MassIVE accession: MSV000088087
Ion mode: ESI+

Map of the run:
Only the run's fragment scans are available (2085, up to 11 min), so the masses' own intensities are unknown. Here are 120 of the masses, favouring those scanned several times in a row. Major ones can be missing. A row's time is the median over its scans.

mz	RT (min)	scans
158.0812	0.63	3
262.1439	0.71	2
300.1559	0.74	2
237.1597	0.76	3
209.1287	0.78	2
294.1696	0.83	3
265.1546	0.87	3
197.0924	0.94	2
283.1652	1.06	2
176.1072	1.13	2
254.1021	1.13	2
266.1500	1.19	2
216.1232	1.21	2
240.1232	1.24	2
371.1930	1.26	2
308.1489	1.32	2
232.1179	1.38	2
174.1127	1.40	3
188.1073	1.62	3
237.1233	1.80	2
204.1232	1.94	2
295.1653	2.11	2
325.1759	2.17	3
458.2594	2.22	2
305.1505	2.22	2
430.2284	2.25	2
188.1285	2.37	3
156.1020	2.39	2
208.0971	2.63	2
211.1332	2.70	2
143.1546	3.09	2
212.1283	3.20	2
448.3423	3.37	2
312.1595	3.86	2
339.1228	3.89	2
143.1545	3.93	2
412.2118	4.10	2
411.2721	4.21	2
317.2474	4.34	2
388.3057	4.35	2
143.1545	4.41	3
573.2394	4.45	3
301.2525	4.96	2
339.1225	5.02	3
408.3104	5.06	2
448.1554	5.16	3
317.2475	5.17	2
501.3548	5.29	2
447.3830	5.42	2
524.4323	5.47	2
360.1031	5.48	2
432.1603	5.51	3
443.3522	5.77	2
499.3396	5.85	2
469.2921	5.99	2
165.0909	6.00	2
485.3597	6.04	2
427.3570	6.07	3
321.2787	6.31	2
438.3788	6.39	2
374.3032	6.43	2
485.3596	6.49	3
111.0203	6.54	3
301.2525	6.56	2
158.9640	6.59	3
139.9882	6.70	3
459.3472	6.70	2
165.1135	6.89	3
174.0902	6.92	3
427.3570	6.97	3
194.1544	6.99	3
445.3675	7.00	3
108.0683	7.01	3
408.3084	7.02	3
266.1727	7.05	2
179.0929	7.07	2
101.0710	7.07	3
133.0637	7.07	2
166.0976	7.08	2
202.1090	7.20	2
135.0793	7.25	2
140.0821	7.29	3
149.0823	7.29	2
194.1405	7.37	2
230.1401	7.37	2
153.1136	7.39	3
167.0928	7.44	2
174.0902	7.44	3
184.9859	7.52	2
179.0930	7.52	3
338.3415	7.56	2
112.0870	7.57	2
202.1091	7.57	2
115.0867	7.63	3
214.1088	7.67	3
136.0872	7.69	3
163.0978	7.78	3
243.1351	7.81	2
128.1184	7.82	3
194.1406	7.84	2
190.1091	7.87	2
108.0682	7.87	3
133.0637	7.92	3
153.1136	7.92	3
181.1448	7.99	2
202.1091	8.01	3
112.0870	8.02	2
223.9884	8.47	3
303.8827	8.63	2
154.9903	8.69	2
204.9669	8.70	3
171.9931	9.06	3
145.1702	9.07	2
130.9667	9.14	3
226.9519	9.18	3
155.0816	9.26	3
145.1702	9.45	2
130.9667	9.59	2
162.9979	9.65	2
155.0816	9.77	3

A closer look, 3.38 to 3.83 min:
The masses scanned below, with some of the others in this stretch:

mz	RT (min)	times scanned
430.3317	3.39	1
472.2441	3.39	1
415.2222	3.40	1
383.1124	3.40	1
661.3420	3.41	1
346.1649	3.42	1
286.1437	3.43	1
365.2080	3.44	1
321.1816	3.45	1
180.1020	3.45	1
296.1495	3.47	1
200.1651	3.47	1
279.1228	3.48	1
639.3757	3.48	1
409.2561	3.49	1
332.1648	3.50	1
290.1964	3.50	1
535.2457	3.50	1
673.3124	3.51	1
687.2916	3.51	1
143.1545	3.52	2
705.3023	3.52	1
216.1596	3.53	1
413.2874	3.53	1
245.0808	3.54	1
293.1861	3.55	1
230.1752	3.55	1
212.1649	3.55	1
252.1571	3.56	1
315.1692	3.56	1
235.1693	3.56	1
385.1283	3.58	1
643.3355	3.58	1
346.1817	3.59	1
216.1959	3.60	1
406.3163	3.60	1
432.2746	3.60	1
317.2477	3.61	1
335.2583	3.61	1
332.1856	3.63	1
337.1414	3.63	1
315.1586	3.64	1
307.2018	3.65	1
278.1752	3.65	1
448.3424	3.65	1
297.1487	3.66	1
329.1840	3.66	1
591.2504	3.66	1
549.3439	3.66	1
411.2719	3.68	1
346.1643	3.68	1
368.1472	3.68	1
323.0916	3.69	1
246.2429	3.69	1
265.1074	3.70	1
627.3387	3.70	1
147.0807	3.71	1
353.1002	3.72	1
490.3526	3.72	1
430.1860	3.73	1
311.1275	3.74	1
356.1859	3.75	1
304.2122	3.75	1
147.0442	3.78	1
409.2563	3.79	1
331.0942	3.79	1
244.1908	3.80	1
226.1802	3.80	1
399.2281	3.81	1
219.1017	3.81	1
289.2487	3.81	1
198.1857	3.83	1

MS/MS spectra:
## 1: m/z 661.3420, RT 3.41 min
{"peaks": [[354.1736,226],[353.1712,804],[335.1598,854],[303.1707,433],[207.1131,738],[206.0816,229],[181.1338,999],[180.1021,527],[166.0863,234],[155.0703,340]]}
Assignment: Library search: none. No confident formula. Fragments with one fitting formula: 155.0703 C8H11O3+.

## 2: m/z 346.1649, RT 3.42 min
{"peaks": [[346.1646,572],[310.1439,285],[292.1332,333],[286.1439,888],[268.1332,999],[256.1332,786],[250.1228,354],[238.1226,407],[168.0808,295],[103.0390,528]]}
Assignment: Likely formula C19H23NO5 ([M+H]+, ion C19H24NO5+). Estimated probability 0.92.
Peaks:
103.0390 C4H7O3+
168.0808 C12H10N+
238.1226 C16H16NO+
250.1228 C17H16NO+
256.1332 C16H18NO2+ (C3H6O3 lost)
268.1332 C17H18NO2+ (C2H6O3 lost)
286.1439 C17H20NO3+ (C2H4O2 lost)
292.1332 C19H18NO2+ (3 H2O lost)
310.1439 C19H20NO3+ (2 H2O lost)
346.1646 precursor

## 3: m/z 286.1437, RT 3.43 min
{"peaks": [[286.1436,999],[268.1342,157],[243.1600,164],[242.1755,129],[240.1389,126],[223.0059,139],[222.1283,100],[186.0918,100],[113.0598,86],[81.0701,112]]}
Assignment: Best ion formula, uncertain: C17H20NO3+. This ion alone may not settle the call. Estimated probability 0.53.
Peaks:
81.0701 C6H9+
113.0598 C6H9O2+
186.0918 C12H12NO+
222.1283 C16H16N+ (CH2O2 + H2O lost)
240.1389 C16H18NO+ (CH2O2 lost)
268.1342 C17H18NO2+ (H2O lost)
286.1436 precursor

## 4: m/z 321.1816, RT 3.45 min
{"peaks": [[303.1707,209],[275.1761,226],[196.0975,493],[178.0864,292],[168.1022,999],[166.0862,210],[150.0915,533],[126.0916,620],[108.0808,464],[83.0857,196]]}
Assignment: Likely formula C17H24N2O4 ([M+H]+, ion C17H25N2O4+). Estimated probability 0.87.
Peaks:
83.0857 C6H11+
108.0808 C7H10N+
126.0916 C7H12NO+
150.0915 C9H12NO+
166.0862 C9H12NO2+
168.1022 C9H14NO2+
178.0864 C10H12NO2+
196.0975 C10H14NO3+
275.1761 C16H23N2O2+ (CH2O2 lost)
303.1707 C17H23N2O3+ (H2O lost)

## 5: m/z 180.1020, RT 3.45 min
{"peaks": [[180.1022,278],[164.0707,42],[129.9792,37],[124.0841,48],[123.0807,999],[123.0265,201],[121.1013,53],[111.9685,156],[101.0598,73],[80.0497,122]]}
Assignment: The ion is C10H14NO2+. Estimated probability 1.00.
Peaks:
80.0497 C5H6N+
101.0598 C5H9O2+ (C5H5N lost)
121.1013 C9H13+ (CHNO2 lost)
123.0807 C8H11O+ (C2H3NO lost)
164.0707 C9H10NO2+ (CH4 lost)
180.1022 precursor

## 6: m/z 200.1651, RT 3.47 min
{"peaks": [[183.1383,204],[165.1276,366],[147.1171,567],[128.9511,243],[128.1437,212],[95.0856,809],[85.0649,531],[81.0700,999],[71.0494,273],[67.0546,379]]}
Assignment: The ion is C11H22NO2+. Estimated probability 0.96.
Peaks:
67.0546 C5H7+
71.0494 C4H7O+
81.0700 C6H9+
85.0649 C5H9O+
95.0856 C7H11+
147.1171 C11H15+ (2 H2O + NH3 lost)
165.1276 C11H17O+ (H2O + NH3 lost)
183.1383 C11H19O2+ (NH3 lost)

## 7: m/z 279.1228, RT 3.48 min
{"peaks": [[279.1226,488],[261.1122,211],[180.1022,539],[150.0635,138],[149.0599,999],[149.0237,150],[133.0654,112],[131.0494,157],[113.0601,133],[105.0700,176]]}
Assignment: Likely formula C15H18O5 ([M+H]+, ion C15H19O5+). Estimated probability 0.84.
Possible structures for C15H18O5 [M+H]+ (probability):
CC(CC(=O)CC(C)c1ccc(C(=O)O)cc1)C(=O)O (in silico) (0.15)
none of these (0.85)
Peaks:
105.0700 C8H9+
113.0601 C6H9O2+
131.0494 C9H7O+
133.0654 C9H9O+
149.0237 C8H5O3+
149.0599 C9H9O2+
261.1122 C15H17O4+ (H2O lost)
279.1226 precursor

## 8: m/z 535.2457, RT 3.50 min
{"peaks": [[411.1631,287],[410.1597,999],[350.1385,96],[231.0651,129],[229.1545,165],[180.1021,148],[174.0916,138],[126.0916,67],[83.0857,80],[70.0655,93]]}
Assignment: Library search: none. No confident formula. Fragments with one fitting formula: 126.0916 C7H12NO+, 83.0857 C6H11+, 70.0655 C4H8N+.

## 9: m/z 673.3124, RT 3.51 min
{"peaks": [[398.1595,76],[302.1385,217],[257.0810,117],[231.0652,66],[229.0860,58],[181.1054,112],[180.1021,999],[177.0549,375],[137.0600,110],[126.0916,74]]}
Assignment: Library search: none. Ranked ion formulas (unconfirmed): C38H45N2O9+ 0.16. Fragments with one fitting formula: 137.0600 C8H9O2+, 126.0916 C7H12NO+.

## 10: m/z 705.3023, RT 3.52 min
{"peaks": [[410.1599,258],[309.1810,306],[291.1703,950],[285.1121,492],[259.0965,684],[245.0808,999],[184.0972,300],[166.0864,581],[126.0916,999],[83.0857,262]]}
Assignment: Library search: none. Ranked ion formulas (unconfirmed): C39H49N2O6S2+ 0.60; C38H45N2O11+ 0.13. If right, neutral C39H48N2O6S2, [M+H]+. Under C39H49N2O6S2+: peaks explained: 309.1810 C16H25N2O4+, 291.1703 C16H23N2O3+, 184.0972 C9H14NO3+, 166.0864 C9H12NO2+, 126.0916 C7H12NO+, 83.0857 C6H11+.

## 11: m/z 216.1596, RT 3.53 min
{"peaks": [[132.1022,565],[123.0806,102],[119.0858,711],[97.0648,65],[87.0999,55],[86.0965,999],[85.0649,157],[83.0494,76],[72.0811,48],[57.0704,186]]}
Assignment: Likely formula C11H21NO3 ([M+H]+, ion C11H22NO3+). Estimated probability 0.97. Likely class: Carboxylic acids and derivatives.
Peaks:
57.0704 C4H9+
72.0811 C4H10N+
83.0494 C5H7O+
85.0649 C5H9O+
86.0965 C5H12N+
97.0648 C6H9O+
119.0858 C9H11+
123.0806 C8H11O+
132.1022 C6H14NO2+ (C5H8O lost)

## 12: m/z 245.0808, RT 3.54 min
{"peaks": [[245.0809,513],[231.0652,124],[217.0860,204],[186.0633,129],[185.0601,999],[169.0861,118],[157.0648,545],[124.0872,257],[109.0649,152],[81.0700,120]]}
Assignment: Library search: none. No confident formula. Mass differences fit CO to 217.0860, C2H4O2 to 185.0601. Fragments with one fitting formula: 124.0872 C6H10N3+, 109.0649 C7H9O+, 81.0700 C6H9+.

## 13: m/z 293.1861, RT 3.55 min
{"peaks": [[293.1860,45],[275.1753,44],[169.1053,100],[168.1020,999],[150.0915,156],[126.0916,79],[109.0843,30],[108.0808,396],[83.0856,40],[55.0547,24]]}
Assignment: The ion is C16H25N2O3+. Estimated probability 0.98.
Peaks:
83.0856 C6H11+
108.0808 C7H10N+
126.0916 C7H12NO+
150.0915 C9H12NO+
168.1020 C9H14NO2+
275.1753 C16H23N2O2+ (H2O lost)
293.1860 precursor

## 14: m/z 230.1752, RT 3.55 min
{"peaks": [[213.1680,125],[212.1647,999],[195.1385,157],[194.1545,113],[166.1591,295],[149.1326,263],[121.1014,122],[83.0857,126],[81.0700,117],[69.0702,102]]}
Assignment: Likely formula C12H23NO3 ([M+H]+, ion C12H24NO3+). Estimated probability 0.96. Likely class: Fatty Acyls.
Possible structures for C12H23NO3 [M+H]+ (probability):
12-amino-12-oxododecanoic acid, NC(=O)CCCCCCCCCCC(=O)O (in silico) (0.21)
none of these (0.79)
Peaks:
69.0702 C5H9+
81.0700 C6H9+
83.0857 C6H11+
121.1014 C9H13+
149.1326 C11H17+
166.1591 C11H20N+ (CH2O2 + H2O lost)
194.1545 C12H20NO+ (2 H2O lost)
195.1385 C12H19O2+ (H2O + NH3 lost)
212.1647 C12H22NO2+ (H2O lost)

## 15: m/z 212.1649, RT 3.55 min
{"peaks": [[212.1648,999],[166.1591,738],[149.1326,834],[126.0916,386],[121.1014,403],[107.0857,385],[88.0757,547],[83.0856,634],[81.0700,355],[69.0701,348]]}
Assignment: Appears at about the same time as scan 14, and the two masses fit one molecule, C12H23NO3, as [M+H]+ there and [M+H-H2O]+ here. That would make the ion C12H22NO2+.
Peaks:
69.0701 C5H9+
81.0700 C6H9+
83.0856 C6H11+
88.0757 C4H10NO+
107.0857 C8H11+
121.1014 C9H13+ (C3H9NO2 lost)
126.0916 C7H12NO+ (C5H10O lost)
149.1326 C11H17+ (CH5NO2 lost)
166.1591 C11H20N+ (CH2O2 lost)
212.1648 precursor

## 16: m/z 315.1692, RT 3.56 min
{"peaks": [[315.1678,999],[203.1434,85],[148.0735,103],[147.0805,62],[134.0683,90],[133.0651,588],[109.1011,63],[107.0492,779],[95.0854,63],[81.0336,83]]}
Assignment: Best ion formula, uncertain: C16H24N2NaO3+. This ion alone may not settle the call. Estimated probability 0.66.
Peaks:
81.0336 C5H5O+
95.0854 C7H11+
107.0492 C7H7O+
109.1011 C8H13+
133.0651 C9H9O+
147.0805 C10H11O+
148.0735 C7H11NNaO+
203.1434 C14H19O+
315.1678 precursor

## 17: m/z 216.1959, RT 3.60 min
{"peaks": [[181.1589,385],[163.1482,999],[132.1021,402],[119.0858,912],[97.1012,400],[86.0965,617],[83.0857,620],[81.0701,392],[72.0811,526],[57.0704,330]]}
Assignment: The ion is C12H26NO2+. Estimated probability 1.00.
Peaks:
57.0704 C4H9+
81.0701 C6H9+
83.0857 C6H11+
97.1012 C7H13+
163.1482 C12H19+ (2 H2O + NH3 lost)
181.1589 C12H21O+ (H2O + NH3 lost)

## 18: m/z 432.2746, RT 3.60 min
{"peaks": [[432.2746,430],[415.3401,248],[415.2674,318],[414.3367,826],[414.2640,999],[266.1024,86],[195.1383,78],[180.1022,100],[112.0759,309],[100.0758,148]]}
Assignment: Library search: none. No confident formula. Mass differences fit H2O to 414.2640. Fragments with one fitting formula: 112.0759 C6H10NO+, 100.0758 C5H10NO+.

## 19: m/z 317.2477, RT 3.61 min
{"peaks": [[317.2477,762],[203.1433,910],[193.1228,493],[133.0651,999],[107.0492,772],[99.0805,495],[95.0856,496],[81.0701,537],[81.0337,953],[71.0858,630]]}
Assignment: The ion is C21H33O2+. Estimated probability 0.99.
Peaks:
71.0858 C5H11+
81.0337 C5H5O+
81.0701 C6H9+
95.0856 C7H11+
99.0805 C6H11O+
107.0492 C7H7O+
133.0651 C9H9O+
193.1228 C12H17O2+
203.1433 C14H19O+
317.2477 precursor

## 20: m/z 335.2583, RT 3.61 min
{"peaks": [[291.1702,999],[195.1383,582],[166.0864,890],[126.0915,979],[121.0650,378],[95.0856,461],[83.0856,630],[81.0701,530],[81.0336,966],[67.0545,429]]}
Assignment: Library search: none. No confident formula. Fragments with one fitting formula: 126.0915 C7H12NO+, 121.0650 C8H9O+, 95.0856 C7H11+, 83.0856 C6H11+, 81.0701 C6H9+, 81.0336 C5H5O+, 67.0545 C5H7+.

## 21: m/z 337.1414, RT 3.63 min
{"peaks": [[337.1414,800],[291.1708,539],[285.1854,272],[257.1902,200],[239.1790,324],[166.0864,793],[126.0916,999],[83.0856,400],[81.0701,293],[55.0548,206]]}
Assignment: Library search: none. No confident formula. Fragments with one fitting formula: 126.0916 C7H12NO+, 83.0856 C6H11+, 81.0701 C6H9+, 55.0548 C4H7+.

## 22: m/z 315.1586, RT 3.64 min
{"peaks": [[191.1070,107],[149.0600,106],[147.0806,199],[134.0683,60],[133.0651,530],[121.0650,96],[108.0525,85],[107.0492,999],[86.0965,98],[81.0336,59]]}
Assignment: [M+H]+ of C19H22O4; best candidate, uncertain: Platyphyllonol, O=C(CCc1ccc(O)cc1)CC(O)CCc1ccc(O)cc1. Estimated probability 0.51.
Possible structures for C19H22O4 [M+H]+ (probability):
Platyphyllonol, O=C(CCc1ccc(O)cc1)CC(O)CCc1ccc(O)cc1 (0.51)
none of these (0.49)
Peaks:
81.0336 C5H5O+
107.0492 C7H7O+
121.0650 C8H9O+
133.0651 C9H9O+
147.0806 C10H11O+
149.0600 C9H9O2+
191.1070 C12H15O2+

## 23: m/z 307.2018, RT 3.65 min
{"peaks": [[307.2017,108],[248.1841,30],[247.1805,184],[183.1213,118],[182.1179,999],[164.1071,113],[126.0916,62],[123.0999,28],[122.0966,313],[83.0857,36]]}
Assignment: Best ion formula, uncertain: C17H27N2O3+. Estimated probability 0.51.
Peaks:
122.0966 C8H12N+
126.0916 C7H12NO+
164.1071 C10H14NO+
182.1179 C10H16NO2+
247.1805 C15H23N2O+ (C2H4O2 lost)
307.2017 precursor

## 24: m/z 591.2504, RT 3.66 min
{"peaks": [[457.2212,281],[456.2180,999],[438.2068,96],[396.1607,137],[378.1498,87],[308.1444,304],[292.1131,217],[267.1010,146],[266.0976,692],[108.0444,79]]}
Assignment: Likely formula C33H35FN2O7 ([M+H]+, ion C33H36FN2O7+). Estimated probability 0.98. Likely class: Pyrroles.
Peaks:
108.0444 C6H6NO+

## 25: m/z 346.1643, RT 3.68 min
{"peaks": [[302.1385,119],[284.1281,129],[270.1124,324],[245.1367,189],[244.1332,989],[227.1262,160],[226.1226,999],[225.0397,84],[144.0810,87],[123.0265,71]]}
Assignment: Best ion formula, uncertain: C19H24NO5+. Estimated probability 0.51.
Peaks:
144.0810 C10H10N+
226.1226 C15H16NO+
244.1332 C15H18NO2+
270.1124 C16H16NO3+ (C3H8O2 lost)
284.1281 C17H18NO3+ (C2H6O2 lost)
302.1385 C17H20NO4+ (C2H4O lost)

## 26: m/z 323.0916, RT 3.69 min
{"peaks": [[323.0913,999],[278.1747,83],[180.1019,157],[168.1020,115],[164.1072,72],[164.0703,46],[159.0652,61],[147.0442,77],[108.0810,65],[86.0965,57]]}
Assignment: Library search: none. No confident formula. Fragments with one fitting formula: 164.1072 C10H14NO+, 159.0652 C7H11O4+, 108.0810 C7H10N+, 86.0965 C5H12N+.

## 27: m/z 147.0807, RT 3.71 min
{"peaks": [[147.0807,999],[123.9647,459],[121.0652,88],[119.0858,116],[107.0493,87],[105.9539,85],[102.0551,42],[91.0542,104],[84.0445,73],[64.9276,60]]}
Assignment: Best ion formula, uncertain: C10H11O+.

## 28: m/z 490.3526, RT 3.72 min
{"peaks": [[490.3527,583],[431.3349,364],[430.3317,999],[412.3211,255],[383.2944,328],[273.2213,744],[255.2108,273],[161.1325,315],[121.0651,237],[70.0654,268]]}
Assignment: Likely formula C29H47NO5 ([M+H]+, ion C29H48NO5+). Estimated probability 0.95. Likely class: Steroids and steroid derivatives.
Possible structures for C29H47NO5 [M+H]+ (probability):
CC(=O)OC1CC(CO)CNC12OC1CC3C4CCC5CC(O)CCC5(C)C4CCC3(C)C1C2C (in silico) (0.10)
none of these (0.90)
Peaks:
70.0654 C4H8N+
121.0651 C8H9O+
161.1325 C12H17+
255.2108 C19H27+
273.2213 C19H29O+
383.2944 C26H39O2+
412.3211 C27H42NO2+ (C2H6O3 lost)
430.3317 C27H44NO3+ (C2H4O2 lost)
490.3527 precursor

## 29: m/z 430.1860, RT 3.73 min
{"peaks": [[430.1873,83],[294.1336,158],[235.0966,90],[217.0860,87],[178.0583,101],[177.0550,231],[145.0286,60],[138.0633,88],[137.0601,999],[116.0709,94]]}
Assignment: Best ion formula, uncertain: C23H28NO7+. Estimated probability 0.81.
Peaks:
116.0709 C5H10NO2+
137.0601 C8H9O2+
145.0286 C9H5O2+
177.0550 C10H9O3+
217.0860 C13H13O3+
235.0966 C13H15O4+
294.1336 C15H20NO5+
430.1873 precursor

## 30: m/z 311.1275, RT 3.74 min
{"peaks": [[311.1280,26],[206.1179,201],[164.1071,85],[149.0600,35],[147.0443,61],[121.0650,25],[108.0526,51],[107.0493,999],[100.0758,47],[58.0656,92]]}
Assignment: Likely formula C19H18O4 ([M+H]+, ion C19H19O4+). This scan alone may not settle the call. Estimated probability 0.77.
Peaks:
107.0493 C7H7O+
147.0443 C9H7O2+
311.1280 precursor

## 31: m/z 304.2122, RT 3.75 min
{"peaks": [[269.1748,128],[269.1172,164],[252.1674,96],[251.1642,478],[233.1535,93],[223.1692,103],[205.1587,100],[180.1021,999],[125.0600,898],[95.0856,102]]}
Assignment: Likely formula C15H26O5 ([M+NH4]+, ion C15H30NO5+). Estimated probability 0.97.
Possible structures for C15H26O5 [M+NH4]+ (probability):
7-oxopentadecanedioic acid, O=C(O)CCCCCCCC(=O)CCCCCC(=O)O (0.11)
none of these (0.89)
Peaks:
95.0856 C7H11+
125.0600 C7H9O2+
205.1587 C14H21O+
223.1692 C14H23O2+
233.1535 C15H21O2+
251.1642 C15H23O3+ (2 H2O + NH3 lost)
269.1748 C15H25O4+ (H2O + NH3 lost)

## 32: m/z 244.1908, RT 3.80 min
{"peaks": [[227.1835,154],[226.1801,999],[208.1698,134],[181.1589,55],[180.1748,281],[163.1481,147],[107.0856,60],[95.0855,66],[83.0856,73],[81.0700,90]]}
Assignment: Likely formula C13H25NO3 ([M+H]+, ion C13H26NO3+). Estimated probability 0.99. Likely class: Fatty Acyls.
Possible structures for C13H25NO3 [M+H]+ (probability):
13-amino-13-oxotridecanoic acid, NC(=O)CCCCCCCCCCCC(=O)O (in silico) (0.21)
none of these (0.79)
Peaks:
81.0700 C6H9+
83.0856 C6H11+
95.0855 C7H11+
107.0856 C8H11+
163.1481 C12H19+
180.1748 C12H22N+ (CH2O2 + H2O lost)
181.1589 C12H21O+ (CH5NO2 lost)
208.1698 C13H22NO+ (2 H2O lost)
226.1801 C13H24NO2+ (H2O lost)

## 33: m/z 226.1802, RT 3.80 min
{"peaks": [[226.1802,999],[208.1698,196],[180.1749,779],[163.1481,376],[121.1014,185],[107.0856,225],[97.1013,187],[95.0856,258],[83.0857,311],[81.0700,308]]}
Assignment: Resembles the [M+H-H2O]+ spectrum of FA 13:1;O2 (m/z 227.1642); the precursor differs by +HN -O. Ion formula C13H24NO2+. Probably O replaced by NH (such as acid to amide); the site is not known. The scaffold is a hypothesis.
Peaks:
81.0700 C6H9+
83.0857 C6H11+
95.0856 C7H11+
97.1013 C7H13+
107.0856 C8H11+
121.1014 C9H13+
163.1481 C12H19+ (CH5NO2 lost)
180.1749 C12H22N+ (CH2O2 lost)
226.1802 precursor

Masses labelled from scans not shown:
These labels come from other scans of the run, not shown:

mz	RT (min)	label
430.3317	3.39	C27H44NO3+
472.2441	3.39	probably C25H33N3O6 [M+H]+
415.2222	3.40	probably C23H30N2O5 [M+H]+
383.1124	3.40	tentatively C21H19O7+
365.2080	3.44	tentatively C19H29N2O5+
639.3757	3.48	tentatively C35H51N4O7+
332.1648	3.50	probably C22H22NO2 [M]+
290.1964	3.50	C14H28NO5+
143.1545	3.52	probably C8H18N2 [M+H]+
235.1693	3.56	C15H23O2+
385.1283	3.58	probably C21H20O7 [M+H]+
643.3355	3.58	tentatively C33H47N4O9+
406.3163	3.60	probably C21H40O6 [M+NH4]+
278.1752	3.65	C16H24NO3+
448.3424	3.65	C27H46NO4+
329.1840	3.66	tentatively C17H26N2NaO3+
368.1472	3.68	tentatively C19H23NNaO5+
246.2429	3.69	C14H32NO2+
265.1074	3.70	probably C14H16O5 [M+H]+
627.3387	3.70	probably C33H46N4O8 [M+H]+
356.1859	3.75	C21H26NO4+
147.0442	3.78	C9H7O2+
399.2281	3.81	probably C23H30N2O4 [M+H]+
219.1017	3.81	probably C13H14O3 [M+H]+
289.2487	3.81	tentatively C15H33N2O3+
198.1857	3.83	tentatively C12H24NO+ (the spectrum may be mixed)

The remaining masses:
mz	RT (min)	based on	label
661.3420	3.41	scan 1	not assigned
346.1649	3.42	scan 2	probably C19H23NO5 [M+H]+
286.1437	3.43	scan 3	tentatively C17H20NO3+
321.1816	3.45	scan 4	probably C17H24N2O4 [M+H]+
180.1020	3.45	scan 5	C10H14NO2+
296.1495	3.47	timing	probably [M+NH4]+ of the molecule that gives 279.1228 (C15H18O5)
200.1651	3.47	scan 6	C11H22NO2+
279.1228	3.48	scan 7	probably C15H18O5 [M+H]+
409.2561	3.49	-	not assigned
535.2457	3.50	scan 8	not assigned
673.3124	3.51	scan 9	not assigned
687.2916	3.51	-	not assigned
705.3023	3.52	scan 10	not assigned
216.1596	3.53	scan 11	probably C11H21NO3 [M+H]+
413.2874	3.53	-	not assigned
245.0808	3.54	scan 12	not assigned
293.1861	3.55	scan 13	C16H25N2O3+
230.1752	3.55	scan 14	probably C12H23NO3 [M+H]+
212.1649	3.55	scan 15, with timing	probably [M+H-H2O]+ of the molecule that gives 230.1752 (C12H23NO3)
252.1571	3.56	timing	probably [M+Na]+ of the molecule that gives 230.1752 (C12H23NO3)
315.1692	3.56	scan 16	tentatively C16H24N2NaO3+
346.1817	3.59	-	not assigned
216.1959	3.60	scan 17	C12H26NO2+
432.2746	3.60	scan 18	not assigned
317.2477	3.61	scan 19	C21H33O2+
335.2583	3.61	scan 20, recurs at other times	not assigned (perhaps background, or a peak's tail)
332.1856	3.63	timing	probably [M+NH4]+ of the molecule that gives 315.1586 (tentatively Platyphyllonol)
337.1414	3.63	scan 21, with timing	probably [M+Na]+ of the molecule that gives 315.1586 (tentatively Platyphyllonol)
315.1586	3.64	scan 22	tentatively Platyphyllonol, C19H22O4 [M+H]+
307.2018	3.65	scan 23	tentatively C17H27N2O3+
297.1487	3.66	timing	probably [M+H-H2O]+ of the molecule that gives 315.1586 (tentatively Platyphyllonol)
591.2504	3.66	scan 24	probably C33H35FN2O7 [M+H]+
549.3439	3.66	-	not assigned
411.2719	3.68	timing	probably [M+Na]+ of the molecule that gives 406.3163 (C21H40O6)
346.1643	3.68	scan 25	tentatively C19H24NO5+
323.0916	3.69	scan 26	not assigned
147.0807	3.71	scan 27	tentatively C10H11O+
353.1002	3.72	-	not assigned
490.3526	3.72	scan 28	probably C29H47NO5 [M+H]+
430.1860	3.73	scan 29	tentatively C23H28NO7+
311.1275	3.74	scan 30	probably C19H18O4 [M+H]+
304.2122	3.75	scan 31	probably C15H26O5 [M+NH4]+
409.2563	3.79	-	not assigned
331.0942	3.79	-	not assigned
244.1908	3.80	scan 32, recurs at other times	probably C13H25NO3 [M+H]+ (perhaps background, or a peak's tail)
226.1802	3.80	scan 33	C13H24NO2+

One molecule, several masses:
- At 3.48 min, 2 masses probably come from one molecule, C15H18O5: 279.1228 [M+H]+ and 296.1495 [M+NH4]+.
- At 3.55 min, 3 masses probably come from one molecule, C12H23NO3: 230.1752 [M+H]+, 252.1571 [M+Na]+ and 212.1649 [M+H-H2O]+.
- At 3.60 min, 2 masses probably come from one molecule, C21H40O6: 406.3163 [M+NH4]+ and 411.2719 [M+Na]+.
- At 3.64 min, 4 masses probably come from one molecule, tentatively Platyphyllonol (C19H22O4): 315.1586 [M+H]+, 337.1414 [M+Na]+, 332.1856 [M+NH4]+ and 297.1487 [M+H-H2O]+.